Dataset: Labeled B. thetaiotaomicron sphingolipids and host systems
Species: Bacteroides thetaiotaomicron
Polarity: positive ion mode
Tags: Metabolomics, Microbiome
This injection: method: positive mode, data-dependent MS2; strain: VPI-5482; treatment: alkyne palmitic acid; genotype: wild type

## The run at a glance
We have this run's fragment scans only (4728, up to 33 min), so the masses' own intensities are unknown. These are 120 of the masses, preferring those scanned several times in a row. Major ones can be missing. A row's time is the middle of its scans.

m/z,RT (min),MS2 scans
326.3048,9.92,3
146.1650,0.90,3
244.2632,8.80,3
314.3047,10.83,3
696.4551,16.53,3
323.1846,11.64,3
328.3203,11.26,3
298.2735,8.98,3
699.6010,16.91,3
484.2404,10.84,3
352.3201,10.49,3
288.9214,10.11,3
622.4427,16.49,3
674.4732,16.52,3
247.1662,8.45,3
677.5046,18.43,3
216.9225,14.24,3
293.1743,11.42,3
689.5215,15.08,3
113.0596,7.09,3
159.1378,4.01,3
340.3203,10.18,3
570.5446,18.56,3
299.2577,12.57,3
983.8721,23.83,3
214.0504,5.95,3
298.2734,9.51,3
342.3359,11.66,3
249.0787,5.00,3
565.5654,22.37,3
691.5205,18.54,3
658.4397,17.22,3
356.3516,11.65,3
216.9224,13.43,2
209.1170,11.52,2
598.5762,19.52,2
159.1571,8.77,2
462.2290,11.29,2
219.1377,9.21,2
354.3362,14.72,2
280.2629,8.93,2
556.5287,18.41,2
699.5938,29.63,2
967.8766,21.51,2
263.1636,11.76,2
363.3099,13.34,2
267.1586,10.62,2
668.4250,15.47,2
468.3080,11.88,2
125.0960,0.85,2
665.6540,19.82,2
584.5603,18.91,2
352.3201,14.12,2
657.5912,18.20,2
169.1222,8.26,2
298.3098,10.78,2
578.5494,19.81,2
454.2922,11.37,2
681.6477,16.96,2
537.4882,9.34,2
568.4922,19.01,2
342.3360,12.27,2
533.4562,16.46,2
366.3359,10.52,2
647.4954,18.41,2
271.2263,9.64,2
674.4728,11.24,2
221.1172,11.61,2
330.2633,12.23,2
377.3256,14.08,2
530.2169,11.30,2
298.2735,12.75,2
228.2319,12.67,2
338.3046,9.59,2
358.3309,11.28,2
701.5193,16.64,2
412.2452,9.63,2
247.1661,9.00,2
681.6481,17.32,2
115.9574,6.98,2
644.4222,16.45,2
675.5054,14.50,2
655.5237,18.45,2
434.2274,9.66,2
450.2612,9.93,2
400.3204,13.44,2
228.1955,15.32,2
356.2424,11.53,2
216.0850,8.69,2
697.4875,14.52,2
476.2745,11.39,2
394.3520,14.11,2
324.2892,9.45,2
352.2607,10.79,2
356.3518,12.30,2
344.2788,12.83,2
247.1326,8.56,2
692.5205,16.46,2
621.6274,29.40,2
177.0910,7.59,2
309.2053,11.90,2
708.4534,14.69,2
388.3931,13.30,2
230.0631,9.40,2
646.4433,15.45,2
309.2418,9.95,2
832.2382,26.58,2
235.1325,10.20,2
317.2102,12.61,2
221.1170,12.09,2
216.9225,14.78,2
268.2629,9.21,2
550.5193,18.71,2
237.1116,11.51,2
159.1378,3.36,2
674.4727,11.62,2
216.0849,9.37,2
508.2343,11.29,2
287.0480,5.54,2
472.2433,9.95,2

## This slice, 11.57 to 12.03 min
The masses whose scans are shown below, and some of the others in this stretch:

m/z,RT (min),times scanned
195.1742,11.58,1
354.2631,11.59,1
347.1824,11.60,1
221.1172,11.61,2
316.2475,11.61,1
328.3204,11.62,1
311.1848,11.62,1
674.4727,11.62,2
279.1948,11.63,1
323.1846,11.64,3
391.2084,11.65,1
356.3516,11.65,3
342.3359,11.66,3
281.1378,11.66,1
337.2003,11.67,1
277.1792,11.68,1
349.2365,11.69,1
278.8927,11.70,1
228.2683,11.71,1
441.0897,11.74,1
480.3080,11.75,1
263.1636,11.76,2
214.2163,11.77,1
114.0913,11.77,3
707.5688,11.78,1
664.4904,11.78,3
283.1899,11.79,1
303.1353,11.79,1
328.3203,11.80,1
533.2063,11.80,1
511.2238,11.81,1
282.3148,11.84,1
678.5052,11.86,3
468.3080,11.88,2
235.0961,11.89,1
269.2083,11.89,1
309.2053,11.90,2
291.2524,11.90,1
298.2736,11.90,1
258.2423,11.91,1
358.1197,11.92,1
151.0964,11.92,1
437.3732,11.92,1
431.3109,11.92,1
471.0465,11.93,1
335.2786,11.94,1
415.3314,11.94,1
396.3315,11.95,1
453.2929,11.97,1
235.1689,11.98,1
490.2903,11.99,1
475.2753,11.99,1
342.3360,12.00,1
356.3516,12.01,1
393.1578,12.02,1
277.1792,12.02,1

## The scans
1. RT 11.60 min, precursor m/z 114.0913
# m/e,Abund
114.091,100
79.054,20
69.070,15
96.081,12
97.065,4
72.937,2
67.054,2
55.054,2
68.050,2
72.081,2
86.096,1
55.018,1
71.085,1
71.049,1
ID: Ion formula C6H12NO+; adduct and structure open.
Annotated peaks: 114.091 C6H12NO+ precursor; 97.065 C6H9O+ (NH3 lost); 96.081 C6H10N+ (H2O lost); 86.096 C5H12N+ (CO lost); 79.054 C6H7+ (H2O + NH3 lost); 72.081 C4H10N+ (C2H2O lost); 71.085 C5H11+ (HNCO lost); 71.049 C4H7O+ (C2H5N lost); 69.070 C5H9+ (CH3NO lost); 68.050 C4H6N+ (C2H6O lost); 67.054 C5H7+ (CH5NO lost); 55.054 C4H7+ (C2H5NO lost); 55.018 C3H3O+ (C3H9N lost)

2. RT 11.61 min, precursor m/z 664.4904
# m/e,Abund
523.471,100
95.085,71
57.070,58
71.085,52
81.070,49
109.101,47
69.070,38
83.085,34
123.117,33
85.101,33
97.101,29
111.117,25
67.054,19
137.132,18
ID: PE 30:0, C35H70NO8P, [M+H]+; phosphatidylethanolamine by its class-specific fragments.
Annotated peaks: 523.471 C33H63O4+; 137.132 C10H17+; 123.117 C9H15+; 111.117 C8H15+; 109.101 C8H13+; 97.101 C7H13+; 95.085 C7H11+; 85.101 C6H13+; 83.085 C6H11+; 81.070 C6H9+; 71.085 C5H11+; 69.070 C5H9+; 67.054 C5H7+; 57.070 C4H9+

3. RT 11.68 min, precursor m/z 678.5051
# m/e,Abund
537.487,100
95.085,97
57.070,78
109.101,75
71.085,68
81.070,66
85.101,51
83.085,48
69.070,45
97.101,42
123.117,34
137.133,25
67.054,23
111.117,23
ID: Level 3: PE 31:0 | C36H72NO8P | [M+H]+.
Annotated peaks: 537.487 C34H65O4+; 137.133 C10H17+; 123.117 C9H15+; 111.117 C8H15+; 109.101 C8H13+; 97.101 C7H13+; 95.085 C7H11+; 85.101 C6H13+; 83.085 C6H11+; 81.070 C6H9+; 71.085 C5H11+; 69.070 C5H9+; 67.054 C5H7+; 57.070 C4H9+

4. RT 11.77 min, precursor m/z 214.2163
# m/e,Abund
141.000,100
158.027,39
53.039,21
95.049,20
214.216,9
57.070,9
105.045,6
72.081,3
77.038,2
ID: Best ion formula, uncertain: C13H28NO+. Some main peaks are unassigned, so the spectrum may be mixed.

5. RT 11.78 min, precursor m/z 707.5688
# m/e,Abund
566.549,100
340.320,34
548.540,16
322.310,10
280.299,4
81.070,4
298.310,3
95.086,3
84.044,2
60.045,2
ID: C38H80N2O7P+; most likely C38H79N2O7P as [M+H]+. No structure assigned. Likely class: Organic phosphoric acids and derivatives.
Annotated peaks: 566.549 C36H72NO3+; 548.540 C36H70NO2+; 340.320 C21H42NO2+; 322.310 C21H40NO+; 280.299 C19H38N+

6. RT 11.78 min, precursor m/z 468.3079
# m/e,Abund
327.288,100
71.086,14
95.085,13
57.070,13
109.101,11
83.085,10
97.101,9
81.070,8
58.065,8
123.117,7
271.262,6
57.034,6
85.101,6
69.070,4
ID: LPE 17:0, C22H46NO7P, [M+H]+; lysophosphatidylethanolamine by its class-specific fragments.
Annotated peaks: 327.288 C20H39O3+; 271.262 C17H35O2+; 123.117 C9H15+; 109.101 C8H13+; 97.101 C7H13+; 95.085 C7H11+; 85.101 C6H13+; 83.085 C6H11+; 81.070 C6H9+; 71.086 C5H11+; 69.070 C5H9+; 58.065 C3H8N+; 57.070 C4H9+; 57.034 C3H5O+

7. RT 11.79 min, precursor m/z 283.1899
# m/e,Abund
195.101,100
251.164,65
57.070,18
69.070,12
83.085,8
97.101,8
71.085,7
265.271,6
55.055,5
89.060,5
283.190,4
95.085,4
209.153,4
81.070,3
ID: C16H27O4+; most likely C16H26O4 as [M+H]+. No structure assigned.
Annotated peaks: 283.190 C16H27O4+ precursor; 251.164 C15H23O3+ (CH4O lost); 195.101 C11H15O3+ (C5H12O lost); 97.101 C7H13+; 95.085 C7H11+; 83.085 C6H11+; 71.085 C5H11+; 69.070 C5H9+; 57.070 C4H9+; 55.055 C4H7+

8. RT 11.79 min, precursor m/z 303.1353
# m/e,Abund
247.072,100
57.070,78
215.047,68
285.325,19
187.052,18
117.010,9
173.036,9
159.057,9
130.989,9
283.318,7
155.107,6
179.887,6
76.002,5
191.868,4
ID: Losses from the precursor: C4H8 to 247.072. Fragments with one fitting formula: 155.107 C9H15O2+, 57.070 C4H9+. Candidate ion formulas, none certain: C14H24O5P+ 0.34. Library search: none.

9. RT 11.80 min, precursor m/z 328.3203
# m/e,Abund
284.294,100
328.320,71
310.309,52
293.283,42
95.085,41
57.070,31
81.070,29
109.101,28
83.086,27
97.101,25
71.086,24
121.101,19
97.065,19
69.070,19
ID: C20H42NO2+; most likely C20H41NO2 as [M+H]+. No structure assigned.
Annotated peaks: 328.320 C20H42NO2+ precursor; 310.309 C20H40NO+ (H2O lost); 293.283 C20H37O+ (H2O + NH3 lost); 284.294 C18H38NO+ (C2H4O lost); 121.101 C9H13+; 109.101 C8H13+; 97.101 C7H13+; 97.065 C6H9O+; 95.085 C7H11+; 83.086 C6H11+; 81.070 C6H9+; 71.086 C5H11+; 69.070 C5H9+; 57.070 C4H9+

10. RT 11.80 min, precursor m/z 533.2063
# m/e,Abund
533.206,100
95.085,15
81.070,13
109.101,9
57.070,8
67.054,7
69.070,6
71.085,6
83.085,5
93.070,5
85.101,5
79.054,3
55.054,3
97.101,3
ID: Best ion formula, uncertain: C29H35NaO6P+. This ion alone may not settle the call.
Annotated peaks: 533.206 C29H35NaO6P+ precursor; 109.101 C8H13+; 97.101 C7H13+; 95.085 C7H11+; 93.070 C7H9+; 85.101 C6H13+; 83.085 C6H11+; 81.070 C6H9+; 79.054 C6H7+; 71.085 C5H11+; 69.070 C5H9+; 67.054 C5H7+; 57.070 C4H9+; 55.054 C4H7+

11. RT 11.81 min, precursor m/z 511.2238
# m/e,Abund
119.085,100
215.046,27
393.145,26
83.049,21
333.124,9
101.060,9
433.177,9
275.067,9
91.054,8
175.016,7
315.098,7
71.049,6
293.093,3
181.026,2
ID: Best ion formula, uncertain: C29H36O6P+.
Annotated peaks: 433.177 C23H30O6P+ (C6H6 lost); 393.145 C20H26O6P+; 333.124 C18H22O4P+; 315.098 C14H20O6P+; 275.067 C11H16O6P+; 215.046 C9H12O4P+; 175.016 C6H8O4P+; 119.085 C9H11+; 101.060 C5H9O2+; 91.054 C7H7+; 83.049 C5H7O+; 71.049 C4H7O+
Structure candidates for C29H35O6P [M+H]+, most likely first: CC(C)(c1ccccc1)c1ccc(OP2(=O)OCC(CO)(CO)CO2)c(C(C)(C)c2ccccc2)c1 (in silico), p=10%; none of these, p=90%

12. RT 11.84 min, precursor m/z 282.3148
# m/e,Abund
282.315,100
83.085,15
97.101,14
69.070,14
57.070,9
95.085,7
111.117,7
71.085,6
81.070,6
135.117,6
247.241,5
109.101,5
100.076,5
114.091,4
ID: Fragments with one fitting formula: 111.117 C8H15+, 97.101 C7H13+, 83.085 C6H11+, 81.070 C6H9+, 71.085 C5H11+, 69.070 C5H9+, 57.070 C4H9+. Candidate ion formulas, none certain: C19H40N+ 0.23. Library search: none.

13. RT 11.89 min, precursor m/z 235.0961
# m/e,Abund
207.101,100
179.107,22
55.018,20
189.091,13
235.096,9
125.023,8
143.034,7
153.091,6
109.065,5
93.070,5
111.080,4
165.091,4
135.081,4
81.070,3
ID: Ion formula C13H15O4+; adduct and structure open.
Annotated peaks: 235.096 C13H15O4+ precursor; 207.101 C12H15O3+ (CO lost); 189.091 C12H13O2+ (CH2O2 lost); 179.107 C11H15O2+ (C2O2 lost); 153.091 C9H13O2+ (C4H2O2 lost); 143.034 C6H7O4+ (C7H8 lost); 125.023 C6H5O3+; 111.080 C7H11O+; 109.065 C7H9O+; 93.070 C7H9+; 55.018 C3H3O+

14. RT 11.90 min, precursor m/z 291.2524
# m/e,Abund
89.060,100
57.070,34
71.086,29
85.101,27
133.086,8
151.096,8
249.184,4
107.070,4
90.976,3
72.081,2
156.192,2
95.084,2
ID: [M+H]+ of C16H34O4; a weak lead is 2-[2-(2-decoxyethoxy)ethoxy]ethanol, CCCCCCCCCCOCCOCCOCCO or something close to it. Likely class: Organooxygen compounds.
Annotated peaks: 151.096 C6H15O4+; 85.101 C6H13+; 71.086 C5H11+; 57.070 C4H9+

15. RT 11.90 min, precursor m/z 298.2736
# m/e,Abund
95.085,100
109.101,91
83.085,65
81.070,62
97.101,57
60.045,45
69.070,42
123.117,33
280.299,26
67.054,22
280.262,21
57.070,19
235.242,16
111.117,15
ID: Ion formula C18H36NO2+; adduct and structure open.
Annotated peaks: 280.262 C18H34NO+ (H2O lost); 235.242 C17H31+ (CH5NO2 lost); 123.117 C9H15+; 111.117 C8H15+; 109.101 C8H13+; 97.101 C7H13+; 95.085 C7H11+; 83.085 C6H11+; 81.070 C6H9+; 69.070 C5H9+; 67.054 C5H7+; 60.045 C2H6NO+; 57.070 C4H9+

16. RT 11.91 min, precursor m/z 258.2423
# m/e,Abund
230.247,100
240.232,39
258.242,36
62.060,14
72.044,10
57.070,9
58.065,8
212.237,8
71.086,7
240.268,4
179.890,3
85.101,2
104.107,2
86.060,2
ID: C15H32NO2+; most likely C15H31NO2 as [M+H]+. No structure assigned. Likely class: Carboxylic acids and derivatives.
Annotated peaks: 258.242 C15H32NO2+ precursor; 240.232 C15H30NO+ (H2O lost); 230.247 C14H32NO+ (CO lost); 212.237 C14H30N+ (CH2O2 lost); 72.044 C3H6NO+; 71.086 C5H11+; 62.060 C2H8NO+; 58.065 C3H8N+; 57.070 C4H9+
Structure candidates for C15H31NO2 [M+H]+, most likely first: CCCCCCCCCCCCN(C=O)CCO (in silico), p=20%; none of these, p=80%

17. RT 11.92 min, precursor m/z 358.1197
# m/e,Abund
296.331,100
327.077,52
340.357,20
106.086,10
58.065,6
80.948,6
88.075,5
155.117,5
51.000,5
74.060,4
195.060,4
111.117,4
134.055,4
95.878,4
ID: Losses from the precursor: CH5N to 327.077. Fragments with one fitting formula: 106.086 C4H12NO2+, 88.075 C4H10NO+, 58.065 C3H8N+. No confident formula. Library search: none.

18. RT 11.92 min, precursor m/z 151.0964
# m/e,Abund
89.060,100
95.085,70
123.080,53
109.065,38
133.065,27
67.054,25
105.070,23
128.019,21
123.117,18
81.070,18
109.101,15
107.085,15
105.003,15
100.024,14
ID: [M+H]+ of C6H14O4, probably Triethylene glycol, OCCOCCOCCO.

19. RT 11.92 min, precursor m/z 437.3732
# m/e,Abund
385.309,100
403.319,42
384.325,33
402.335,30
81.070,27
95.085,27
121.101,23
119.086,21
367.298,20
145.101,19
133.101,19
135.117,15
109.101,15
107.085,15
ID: Losses from the precursor: H2O + NH3 to 402.335. Fragments with one fitting formula: 145.101 C11H13+, 135.117 C10H15+, 133.101 C10H13+, 121.101 C9H13+, 119.086 C9H11+, 109.101 C8H13+, 107.085 C8H11+, 95.085 C7H11+, 81.070 C6H9+. Candidate ion formulas, none certain: C26H49N2O3+ 0.38. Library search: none.

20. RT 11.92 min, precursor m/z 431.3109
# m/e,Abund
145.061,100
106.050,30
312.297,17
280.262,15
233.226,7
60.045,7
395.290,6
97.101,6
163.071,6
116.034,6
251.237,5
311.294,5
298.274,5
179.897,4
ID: C22H43N2O6+; most likely C22H42N2O6 as [M+H]+. No structure assigned. Likely class: Carboxylic acids and derivatives.
Annotated peaks: 395.290 C22H39N2O4+ (2 H2O lost); 311.294 C20H39O2+; 298.274 C18H36NO2+; 280.262 C18H34NO+; 251.237 C17H31O+; 233.226 C17H29+; 163.071 C5H11N2O4+; 145.061 C5H9N2O3+; 116.034 C4H6NO3+; 106.050 C3H8NO3+; 97.101 C7H13+; 60.045 C2H6NO+

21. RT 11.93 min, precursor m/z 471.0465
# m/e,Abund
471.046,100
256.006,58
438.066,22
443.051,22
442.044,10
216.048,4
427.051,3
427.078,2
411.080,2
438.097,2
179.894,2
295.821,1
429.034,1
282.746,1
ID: Losses from the precursor: CO to 443.051. Candidate ion formulas, none certain: C25H15N2O4S2+ 0.09. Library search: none.

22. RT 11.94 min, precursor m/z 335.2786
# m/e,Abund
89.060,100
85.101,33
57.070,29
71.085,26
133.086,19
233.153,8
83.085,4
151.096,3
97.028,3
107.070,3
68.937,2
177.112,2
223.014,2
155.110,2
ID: [M+H]+ of C18H38O5; a weak lead is 2-[2-[2-(2-decoxyethoxy)ethoxy]ethoxy]ethanol, CCCCCCCCCCOCCOCCOCCOCCO or something close to it. Likely class: Organooxygen compounds.
Annotated peaks: 85.101 C6H13+; 83.085 C6H11+; 71.085 C5H11+; 57.070 C4H9+

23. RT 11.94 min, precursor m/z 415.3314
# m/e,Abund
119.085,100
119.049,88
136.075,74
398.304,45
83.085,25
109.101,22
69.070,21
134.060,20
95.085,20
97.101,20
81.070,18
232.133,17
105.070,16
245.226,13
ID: Best ion formula, uncertain: C26H43N2O2+.
Annotated peaks: 398.304 C26H40NO2+ (NH3 lost); 245.226 C18H29+; 232.133 C14H18NO2+; 136.075 C8H10NO+; 134.060 C8H8NO+; 119.085 C9H11+; 119.049 C8H7O+; 109.101 C8H13+; 105.070 C8H9+; 97.101 C7H13+; 95.085 C7H11+; 83.085 C6H11+; 81.070 C6H9+; 69.070 C5H9+

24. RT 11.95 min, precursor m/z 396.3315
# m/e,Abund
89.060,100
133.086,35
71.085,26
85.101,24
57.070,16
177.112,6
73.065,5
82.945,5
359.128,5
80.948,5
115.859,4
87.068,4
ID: C20H46NO6+; most likely C20H42O6 as [M+NH4]+. No structure assigned. Likely class: Organooxygen compounds.
Annotated peaks: 177.112 C8H17O4+; 133.086 C6H13O3+; 89.060 C4H9O2+; 85.101 C6H13+; 73.065 C4H9O+; 71.085 C5H11+; 57.070 C4H9+
Structure candidates for C20H42O6 [M+NH4]+, most likely first: 2-[2-[2-[2-(2-decoxyethoxy)ethoxy]ethoxy]ethoxy]ethanol, CCCCCCCCCCOCCOCCOCCOCCOCCO, p=52%; CCCCC(C)CCCCOCCOCCOCCOCCOCCO, p=6%; CCCCCCC(C)CCOCCOCCOCCOCCOCCO, p=5%; CC(C)CCCCCCCOCCOCCOCCOCCOCCO, p=4%; CCCCCC(C)CCCOCCOCCOCCOCCOCCO, p=4%; none of these, p=29%

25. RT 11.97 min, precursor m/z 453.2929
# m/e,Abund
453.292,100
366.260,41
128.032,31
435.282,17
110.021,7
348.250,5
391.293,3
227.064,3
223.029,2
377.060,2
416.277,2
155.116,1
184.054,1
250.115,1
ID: Elutes with scan 20, and together they fit one molecule, C22H42N2O6, as [M+H]+ there and [M+Na]+ here. That would make the ion C22H42N2NaO6+.
Annotated peaks: 453.292 C22H42N2NaO6+ precursor; 435.282 C22H40N2NaO5+ (H2O lost); 391.293 C21H40N2NaO3+ (CH2O3 lost); 366.260 C19H37NNaO4+ (C3H5NO2 lost); 348.250 C19H35NNaO3+; 227.064 C7H12N2NaO5+; 128.032 C3H7NNaO3+; 110.021 C3H5NNaO2+
Structure candidates for C22H42N2O6 [M+Na]+, most likely first: N-3-hydroxy-13-methyl-hexadecanoyl glycyl-serine, CC(C)CCCCCCCCCCCC(O)CC(=O)NCC(=O)NC(CO)C(=O)O, p=44%; CCCCCCCCCCCCCCC(O)CC(=O)NCC(=O)NC(CO)C(=O)O (in silico), p=5%; none of these, p=51%

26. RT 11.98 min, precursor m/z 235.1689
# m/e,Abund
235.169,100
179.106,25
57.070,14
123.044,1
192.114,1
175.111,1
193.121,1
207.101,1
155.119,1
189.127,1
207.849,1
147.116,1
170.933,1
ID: [M+H]+ of C15H22O2, probably 3,5-Ditert-butyl-4-hydroxybenzaldehyde, CC(C)(C)c1cc(C=O)cc(C(C)(C)C)c1O.
Annotated peaks: 235.169 C15H23O2+ precursor; 179.106 C11H15O2+ (C4H8 lost); 123.044 C7H7O2+; 57.070 C4H9+
Structure candidates for C15H22O2 [M+H]+, most likely first: 3,5-Ditert-butyl-4-hydroxybenzaldehyde, CC(C)(C)c1cc(C=O)cc(C(C)(C)C)c1O, p=88%; 3,5-Di-tert-butylsalicylaldehyde, CC(C)(C)c1cc(C=O)c(O)c(C(C)(C)C)c1, p=6%; none of these, p=6%

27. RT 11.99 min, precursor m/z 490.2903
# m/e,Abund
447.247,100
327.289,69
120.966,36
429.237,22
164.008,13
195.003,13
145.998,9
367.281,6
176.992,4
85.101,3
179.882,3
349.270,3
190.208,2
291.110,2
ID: A weak lead: LPE 17:0, C22H46NO7P, [M+Na]+.
Annotated peaks: 447.247 C20H41NaO7P+ (C2H5N lost); 429.237 C20H39NaO6P+ (C2H7NO lost); 367.281 C20H40NaO4+; 327.289 C20H39O3+; 195.003 C3H9NaO6P+; 164.008 C2H8NNaO4P+; 145.998 C2H6NNaO3P+

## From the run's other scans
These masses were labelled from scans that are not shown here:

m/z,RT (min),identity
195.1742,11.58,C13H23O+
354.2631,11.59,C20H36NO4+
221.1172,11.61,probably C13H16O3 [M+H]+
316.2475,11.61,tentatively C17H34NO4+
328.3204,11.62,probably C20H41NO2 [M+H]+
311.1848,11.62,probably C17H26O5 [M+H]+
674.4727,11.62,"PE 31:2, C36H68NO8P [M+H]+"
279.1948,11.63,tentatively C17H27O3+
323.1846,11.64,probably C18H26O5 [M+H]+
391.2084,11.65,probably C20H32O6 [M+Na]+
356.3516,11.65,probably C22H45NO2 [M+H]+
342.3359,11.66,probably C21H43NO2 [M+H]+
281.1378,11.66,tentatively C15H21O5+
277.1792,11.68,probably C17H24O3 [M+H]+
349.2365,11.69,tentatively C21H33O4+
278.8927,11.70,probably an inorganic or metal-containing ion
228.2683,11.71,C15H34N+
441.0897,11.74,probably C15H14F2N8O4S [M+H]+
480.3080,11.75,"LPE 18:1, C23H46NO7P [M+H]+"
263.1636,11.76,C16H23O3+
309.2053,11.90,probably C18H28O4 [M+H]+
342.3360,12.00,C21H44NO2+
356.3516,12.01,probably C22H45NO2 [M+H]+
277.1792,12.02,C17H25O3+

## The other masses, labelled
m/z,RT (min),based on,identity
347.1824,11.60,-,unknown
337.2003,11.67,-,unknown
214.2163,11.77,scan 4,tentatively C13H28NO+ (the spectrum may be mixed)
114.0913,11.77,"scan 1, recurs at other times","C6H12NO+ (perhaps background, or a peak's tail)"
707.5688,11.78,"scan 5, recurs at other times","probably C38H79N2O7P [M+H]+ (perhaps background, or a peak's tail)"
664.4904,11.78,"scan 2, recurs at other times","PE 30:0, C35H70NO8P [M+H]+ (perhaps background, or a peak's tail)"
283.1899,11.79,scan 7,probably C16H26O4 [M+H]+
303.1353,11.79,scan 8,unknown
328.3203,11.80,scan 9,probably C20H41NO2 [M+H]+
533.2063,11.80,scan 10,tentatively C29H35NaO6P+
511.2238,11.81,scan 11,tentatively C29H36O6P+
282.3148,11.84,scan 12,unknown
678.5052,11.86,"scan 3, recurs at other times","PE 31:0, C36H72NO8P [M+H]+ (perhaps background, or a peak's tail)"
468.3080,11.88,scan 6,"LPE 17:0, C22H46NO7P [M+H]+"
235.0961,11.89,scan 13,C13H15O4+
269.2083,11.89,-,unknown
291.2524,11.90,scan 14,"tentatively 2-[2-(2-decoxyethoxy)ethoxy]ethanol or an isomer, C16H34O4 [M+H]+, usually a lab contaminant"
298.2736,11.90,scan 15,C18H36NO2+
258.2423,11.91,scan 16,probably C15H31NO2 [M+H]+
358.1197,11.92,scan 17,unknown
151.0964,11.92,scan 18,"likely Triethylene glycol, C6H14O4 [M+H]+, usually a lab contaminant"
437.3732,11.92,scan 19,unknown
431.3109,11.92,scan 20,probably C22H42N2O6 [M+H]+
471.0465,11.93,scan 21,unknown
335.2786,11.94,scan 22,"tentatively 2-[2-[2-(2-decoxyethoxy)ethoxy]ethoxy]ethanol or an isomer, C18H38O5 [M+H]+, usually a lab contaminant"
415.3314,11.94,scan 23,tentatively C26H43N2O2+
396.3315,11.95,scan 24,probably C20H42O6 [M+NH4]+
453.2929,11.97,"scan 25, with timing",probably [M+Na]+ of the molecule that gives 431.3109 (C22H42N2O6)
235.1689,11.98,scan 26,"likely 3,5-Ditert-butyl-4-hydroxybenzaldehyde, C15H22O2 [M+H]+, usually a lab contaminant"
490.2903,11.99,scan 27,"tentatively LPE 17:0, C22H46NO7P [M+Na]+"
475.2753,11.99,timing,probably [M+2Na-H]+ of the molecule that gives 431.3109 (C22H42N2O6)
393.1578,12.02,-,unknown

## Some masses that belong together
- At 11.92 min, 3 masses probably come from one molecule, C22H42N2O6: 431.3109 [M+H]+, 453.2929 [M+Na]+ and 475.2753 [M+2Na-H]+.